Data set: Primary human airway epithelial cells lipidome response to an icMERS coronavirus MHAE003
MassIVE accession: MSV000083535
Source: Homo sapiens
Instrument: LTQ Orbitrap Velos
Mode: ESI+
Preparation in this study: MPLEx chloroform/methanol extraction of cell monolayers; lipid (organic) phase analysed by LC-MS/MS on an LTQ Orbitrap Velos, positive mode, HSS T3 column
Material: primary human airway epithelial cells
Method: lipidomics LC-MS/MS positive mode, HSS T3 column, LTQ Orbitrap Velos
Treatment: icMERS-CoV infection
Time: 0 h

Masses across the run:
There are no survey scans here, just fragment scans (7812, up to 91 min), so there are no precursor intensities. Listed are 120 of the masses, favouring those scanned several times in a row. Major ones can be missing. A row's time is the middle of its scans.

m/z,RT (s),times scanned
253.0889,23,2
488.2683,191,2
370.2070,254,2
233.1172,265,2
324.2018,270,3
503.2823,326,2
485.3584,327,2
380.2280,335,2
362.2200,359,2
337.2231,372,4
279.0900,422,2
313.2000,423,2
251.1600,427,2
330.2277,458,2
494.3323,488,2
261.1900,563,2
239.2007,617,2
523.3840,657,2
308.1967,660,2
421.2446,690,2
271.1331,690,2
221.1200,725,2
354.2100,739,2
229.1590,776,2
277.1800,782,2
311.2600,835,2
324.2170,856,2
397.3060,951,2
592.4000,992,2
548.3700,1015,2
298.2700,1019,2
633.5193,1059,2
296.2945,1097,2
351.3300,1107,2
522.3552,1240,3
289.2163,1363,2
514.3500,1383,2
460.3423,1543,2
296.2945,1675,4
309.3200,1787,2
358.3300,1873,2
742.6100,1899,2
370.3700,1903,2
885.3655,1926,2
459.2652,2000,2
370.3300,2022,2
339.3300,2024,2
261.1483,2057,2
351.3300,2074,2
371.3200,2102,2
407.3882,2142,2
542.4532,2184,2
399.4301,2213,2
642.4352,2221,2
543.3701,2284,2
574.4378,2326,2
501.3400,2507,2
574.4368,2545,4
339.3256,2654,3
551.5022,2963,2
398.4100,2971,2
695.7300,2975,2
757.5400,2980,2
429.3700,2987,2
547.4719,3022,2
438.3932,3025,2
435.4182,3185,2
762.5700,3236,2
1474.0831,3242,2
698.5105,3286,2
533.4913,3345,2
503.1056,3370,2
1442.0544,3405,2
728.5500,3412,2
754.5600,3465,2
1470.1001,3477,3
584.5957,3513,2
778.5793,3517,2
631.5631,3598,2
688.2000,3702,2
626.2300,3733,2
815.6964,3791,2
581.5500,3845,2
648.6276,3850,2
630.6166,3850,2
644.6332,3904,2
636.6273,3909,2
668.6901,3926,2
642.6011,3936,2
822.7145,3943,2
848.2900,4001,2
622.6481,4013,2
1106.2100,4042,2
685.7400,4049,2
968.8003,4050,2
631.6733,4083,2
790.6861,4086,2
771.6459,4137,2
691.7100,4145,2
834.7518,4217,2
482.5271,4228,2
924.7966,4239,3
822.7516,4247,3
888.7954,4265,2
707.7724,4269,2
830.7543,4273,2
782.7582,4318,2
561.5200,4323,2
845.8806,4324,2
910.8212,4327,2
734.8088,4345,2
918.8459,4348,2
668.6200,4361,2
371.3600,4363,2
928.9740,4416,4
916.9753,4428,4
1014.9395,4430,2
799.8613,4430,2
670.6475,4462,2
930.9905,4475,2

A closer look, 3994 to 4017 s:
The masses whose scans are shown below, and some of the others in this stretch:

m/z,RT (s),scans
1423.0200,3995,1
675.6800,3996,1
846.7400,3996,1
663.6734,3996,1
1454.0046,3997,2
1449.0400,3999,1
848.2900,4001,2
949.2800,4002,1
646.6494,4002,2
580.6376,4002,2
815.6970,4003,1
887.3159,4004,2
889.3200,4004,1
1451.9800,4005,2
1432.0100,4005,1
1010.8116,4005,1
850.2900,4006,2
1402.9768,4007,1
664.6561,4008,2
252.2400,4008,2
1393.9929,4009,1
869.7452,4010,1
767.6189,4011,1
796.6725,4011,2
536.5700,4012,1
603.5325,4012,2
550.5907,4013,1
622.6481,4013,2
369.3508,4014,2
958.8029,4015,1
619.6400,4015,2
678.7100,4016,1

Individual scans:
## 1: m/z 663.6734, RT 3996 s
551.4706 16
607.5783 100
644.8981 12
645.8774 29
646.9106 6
Reads as inorganic or metal-containing ion.

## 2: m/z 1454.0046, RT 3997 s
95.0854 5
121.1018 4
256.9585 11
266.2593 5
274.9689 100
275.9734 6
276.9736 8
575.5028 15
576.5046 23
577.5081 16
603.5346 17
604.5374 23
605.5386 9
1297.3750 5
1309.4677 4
Best ion formula, uncertain: C79H146NaO17P2+. What was isolated is the M+2 isotope of that ion.

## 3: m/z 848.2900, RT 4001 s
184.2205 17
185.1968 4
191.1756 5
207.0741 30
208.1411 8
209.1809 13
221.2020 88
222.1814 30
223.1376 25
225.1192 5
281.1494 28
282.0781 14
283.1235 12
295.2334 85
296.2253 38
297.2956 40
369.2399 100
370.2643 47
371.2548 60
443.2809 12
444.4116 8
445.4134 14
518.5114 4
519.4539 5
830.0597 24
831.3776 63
Reads as siloxane background ion. A better scan would help confirm this.

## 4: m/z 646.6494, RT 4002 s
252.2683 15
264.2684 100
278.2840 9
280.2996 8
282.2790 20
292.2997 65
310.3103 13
ceramide; Cer 43:1;O2; C43H85NO3; [M+H-H2O]+. Sum composition; the individual chains are not resolved.
Fragment ions:
- 252.2683 = C17H34N+
- 264.2684 = C18H34N+
- 278.2840 = C19H36N+
- 280.2996 = C19H38N+
- 282.2790 = C18H36NO+
- 292.2997 = C20H38N+
- 310.3103 = C20H40NO+

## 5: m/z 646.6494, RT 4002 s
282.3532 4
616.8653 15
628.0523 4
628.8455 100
Best ion formula, uncertain: C43H84NO2+. A better scan would help confirm this. Much of the strong signal is not assigned to this ion.

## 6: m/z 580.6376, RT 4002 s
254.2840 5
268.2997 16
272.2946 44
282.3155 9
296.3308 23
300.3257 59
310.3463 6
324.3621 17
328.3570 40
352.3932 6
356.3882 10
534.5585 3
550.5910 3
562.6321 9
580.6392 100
Ion C39H82NO+, likely [M+H]+ of C39H81NO; structure open.
Fragment ions:
- 254.2840 = C17H36N+
- 268.2997 = C18H38N+
- 272.2946 = C17H38NO+
- 282.3155 = C19H40N+
- 296.3308 = C20H42N+
- 300.3257 = C19H42NO+
- 310.3463 = C21H44N+
- 324.3621 = C22H46N+
- 328.3570 = C21H46NO+
- 352.3932 = C24H50N+
- 356.3882 = C23H50NO+
- 550.5910 = C37H76NO+ (loss of C2H6)
- 580.6392 = C39H82NO+ (precursor)

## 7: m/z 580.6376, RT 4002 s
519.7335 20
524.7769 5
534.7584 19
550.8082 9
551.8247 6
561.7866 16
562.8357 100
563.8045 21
The ion is C39H82NO+. A better scan would help confirm this.

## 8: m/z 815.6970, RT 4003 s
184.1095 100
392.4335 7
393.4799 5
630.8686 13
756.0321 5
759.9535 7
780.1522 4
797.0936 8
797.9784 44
Tentatively the lipid SM 42:1;O2 (C47H96N2O6P, [M]+).
Fragment ions:
- 184.1095 = C6H19NO3P+

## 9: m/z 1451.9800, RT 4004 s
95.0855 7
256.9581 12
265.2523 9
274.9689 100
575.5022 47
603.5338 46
Ion C79H146NaO17P2+, likely [M+Na]+ of C79H146O17P2; structure open.
Fragment ions:
- 95.0855 = C7H11+
- 256.9581 = C3H8NaO8P2+
- 265.2523 = C18H33O+
- 274.9689 = C3H10NaO9P2+

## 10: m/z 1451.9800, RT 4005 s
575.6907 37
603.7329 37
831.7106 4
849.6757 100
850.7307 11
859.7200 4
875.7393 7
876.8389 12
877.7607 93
Best ion formula, uncertain: C79H146NaO17P2+. A better scan would help confirm this. Much of the strong signal is not assigned to this ion.

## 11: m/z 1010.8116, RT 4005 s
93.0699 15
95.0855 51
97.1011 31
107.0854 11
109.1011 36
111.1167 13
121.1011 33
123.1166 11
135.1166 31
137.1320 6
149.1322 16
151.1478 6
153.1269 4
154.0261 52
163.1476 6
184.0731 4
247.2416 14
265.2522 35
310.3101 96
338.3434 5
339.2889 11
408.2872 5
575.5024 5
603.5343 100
Ion C59H113NO9P+, likely [M+H]+ of C59H112NO9P; structure open.
Fragment ions:
- 93.0699 = C7H9+
- 95.0855 = C7H11+
- 97.1011 = C7H13+
- 107.0854 = C8H11+
- 109.1011 = C8H13+
- 111.1167 = C8H15+
- 121.1011 = C9H13+
- 123.1166 = C9H15+
- 135.1166 = C10H15+
- 137.1320 = C10H17+
- 149.1322 = C11H17+
- 151.1478 = C11H19+
- 153.1269 = C10H17O+
- 154.0261 = C3H9NO4P+
- 163.1476 = C12H19+
- 184.0731 = C5H15NO4P+
- 247.2416 = C18H31+
- 265.2522 = C18H33O+
- 310.3101 = C20H40NO+
- 338.3434 = C22H44NO+
- 339.2889 = C21H39O3+
- 575.5024 = C37H67O4+
- 603.5343 = C39H71O4+
Structure candidates for C59H112NO9P [M+H]+, most likely first:
- CCCCCCCCC=CCCCCCCCC(=O)OCC(COP(=O)(O)OCCNC(=O)CCCCCCCCCCCCCCCCC)OC(=O)CCCCCCCC=CCCCCCCCC (0.43)
- other (0.57)

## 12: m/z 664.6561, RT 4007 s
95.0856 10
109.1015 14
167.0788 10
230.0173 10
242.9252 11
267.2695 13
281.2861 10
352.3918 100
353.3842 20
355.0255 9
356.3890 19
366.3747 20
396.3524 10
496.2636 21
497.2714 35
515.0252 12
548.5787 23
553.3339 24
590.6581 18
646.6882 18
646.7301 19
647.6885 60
Mass differences fit C2H2O3 to 590.6581. By mass alone: 109.1015 C8H13+, 95.0856 C7H11+.

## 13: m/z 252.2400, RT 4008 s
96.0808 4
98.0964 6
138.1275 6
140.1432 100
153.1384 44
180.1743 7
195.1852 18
No confident match or formula.

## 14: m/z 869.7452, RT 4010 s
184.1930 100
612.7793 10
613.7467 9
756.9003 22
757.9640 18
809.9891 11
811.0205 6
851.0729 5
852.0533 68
Best ion formula, uncertain: C51H102N2O6P+. A better scan would help confirm this.

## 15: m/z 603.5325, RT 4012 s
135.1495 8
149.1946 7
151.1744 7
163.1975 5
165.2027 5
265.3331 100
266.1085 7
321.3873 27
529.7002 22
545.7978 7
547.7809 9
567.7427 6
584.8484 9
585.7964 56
The ion is C39H71O4+. A better scan would help confirm this.

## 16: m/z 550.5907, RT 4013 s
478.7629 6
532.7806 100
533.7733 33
Best ion formula, uncertain: C37H76NO+.

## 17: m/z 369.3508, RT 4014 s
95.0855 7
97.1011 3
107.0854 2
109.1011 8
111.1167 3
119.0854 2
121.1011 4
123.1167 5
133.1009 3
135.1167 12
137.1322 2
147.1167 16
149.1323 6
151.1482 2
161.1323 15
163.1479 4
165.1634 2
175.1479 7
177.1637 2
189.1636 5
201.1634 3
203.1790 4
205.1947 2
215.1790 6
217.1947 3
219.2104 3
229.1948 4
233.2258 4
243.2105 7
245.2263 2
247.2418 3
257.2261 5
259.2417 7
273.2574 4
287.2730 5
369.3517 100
The ion is C27H45+. Class: Steroids and steroid derivatives.
Fragment ions:
- 95.0855 = C7H11+
- 97.1011 = C7H13+
- 107.0854 = C8H11+
- 109.1011 = C8H13+
- 111.1167 = C8H15+
- 119.0854 = C9H11+
- 121.1011 = C9H13+
- 123.1167 = C9H15+
- 133.1009 = C10H13+
- 135.1167 = C10H15+
- 137.1322 = C10H17+
- 147.1167 = C11H15+
- 149.1323 = C11H17+
- 151.1482 = C11H19+
- 161.1323 = C12H17+
- 163.1479 = C12H19+
- 165.1634 = C12H21+
- 175.1479 = C13H19+ (loss of C14H26)
- 177.1637 = C13H21+ (loss of C14H24)
- 189.1636 = C14H21+ (loss of C13H24)
- 201.1634 = C15H21+ (loss of C12H24)
- 203.1790 = C15H23+ (loss of C12H22)
- 205.1947 = C15H25+ (loss of C12H20)
- 215.1790 = C16H23+ (loss of C11H22)
- 217.1947 = C16H25+ (loss of C11H20)
- 219.2104 = C16H27+ (loss of C11H18)
- 229.1948 = C17H25+ (loss of C10H20)
- 233.2258 = C17H29+ (loss of C10H16)
- 243.2105 = C18H27+ (loss of C9H18)
- 245.2263 = C18H29+ (loss of C9H16)
- 247.2418 = C18H31+ (loss of C9H14)
- 257.2261 = C19H29+ (loss of C8H16)
- 259.2417 = C19H31+ (loss of C8H14)
- 273.2574 = C20H33+ (loss of C7H12)
- 287.2730 = C21H35+ (loss of C6H10)
- 369.3517 = C27H45+ (precursor)

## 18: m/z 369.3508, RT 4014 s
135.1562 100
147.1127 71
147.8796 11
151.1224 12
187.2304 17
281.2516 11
The ion is C27H45+. A better scan would help confirm this. Much of the strong signal is not assigned to this ion.

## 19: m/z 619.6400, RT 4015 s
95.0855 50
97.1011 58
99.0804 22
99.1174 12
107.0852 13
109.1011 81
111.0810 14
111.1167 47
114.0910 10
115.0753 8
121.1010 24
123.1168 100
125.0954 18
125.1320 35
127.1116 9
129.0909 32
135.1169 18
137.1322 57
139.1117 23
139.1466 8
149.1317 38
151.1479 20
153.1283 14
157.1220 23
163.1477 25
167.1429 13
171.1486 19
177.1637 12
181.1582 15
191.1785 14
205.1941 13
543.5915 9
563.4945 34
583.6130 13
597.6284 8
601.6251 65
Ion C42H83O2+, likely [M+H]+ of C42H82O2; structure open.
Fragment ions:
- 95.0855 = C7H11+
- 97.1011 = C7H13+
- 99.0804 = C6H11O+
- 99.1174 = C7H15+
- 107.0852 = C8H11+
- 109.1011 = C8H13+
- 111.0810 = C7H11O+
- 111.1167 = C8H15+
- 115.0753 = C6H11O2+
- 121.1010 = C9H13+
- 123.1168 = C9H15+
- 125.0954 = C8H13O+
- 125.1320 = C9H17+
- 127.1116 = C8H15O+
- 129.0909 = C7H13O2+
- 135.1169 = C10H15+
- 137.1322 = C10H17+
- 139.1117 = C9H15O+
- 149.1317 = C11H17+
- 151.1479 = C11H19+
- 153.1283 = C10H17O+
- 157.1220 = C9H17O2+
- 163.1477 = C12H19+
- 167.1429 = C11H19O+
- 177.1637 = C13H21+
- 181.1582 = C12H21O+
- 191.1785 = C14H23+
- 205.1941 = C15H25+
- 601.6251 = C42H81O+ (loss of H2O)

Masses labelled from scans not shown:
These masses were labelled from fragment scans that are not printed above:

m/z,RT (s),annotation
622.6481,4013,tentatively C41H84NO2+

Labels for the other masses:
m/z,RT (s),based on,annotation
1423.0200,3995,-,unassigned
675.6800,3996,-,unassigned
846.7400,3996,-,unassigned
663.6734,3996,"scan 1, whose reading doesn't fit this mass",unassigned
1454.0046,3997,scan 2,perhaps an isotope peak of C79H146NaO17P2+
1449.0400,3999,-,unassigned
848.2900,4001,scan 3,probably a siloxane background ion
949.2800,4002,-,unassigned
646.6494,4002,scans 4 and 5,"Cer 43:1;O2, C43H85NO3 [M+H-H2O]+"
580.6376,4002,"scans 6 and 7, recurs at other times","probably C39H81NO [M+H]+ (perhaps background, or a peak's tail)"
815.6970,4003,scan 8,"tentatively SM 42:1;O2, C47H96N2O6P [M]+"
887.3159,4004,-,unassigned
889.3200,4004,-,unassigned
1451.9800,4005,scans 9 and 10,probably C79H146O17P2 [M+Na]+
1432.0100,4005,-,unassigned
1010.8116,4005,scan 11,probably C59H112NO9P [M+H]+
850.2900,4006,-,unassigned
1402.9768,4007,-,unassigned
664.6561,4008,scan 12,unassigned
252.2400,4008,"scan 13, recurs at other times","unassigned (perhaps background, or a peak's tail)"
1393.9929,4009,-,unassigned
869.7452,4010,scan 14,tentatively C51H102N2O6P+
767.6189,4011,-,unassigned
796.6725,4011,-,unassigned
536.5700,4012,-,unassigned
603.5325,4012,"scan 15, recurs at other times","probably C39H71O4+ (perhaps background, or a peak's tail)"
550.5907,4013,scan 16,tentatively C37H76NO+
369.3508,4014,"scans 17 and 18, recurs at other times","C27H45+ (perhaps background, or a peak's tail)"
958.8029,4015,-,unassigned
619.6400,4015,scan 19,probably C42H82O2 [M+H]+
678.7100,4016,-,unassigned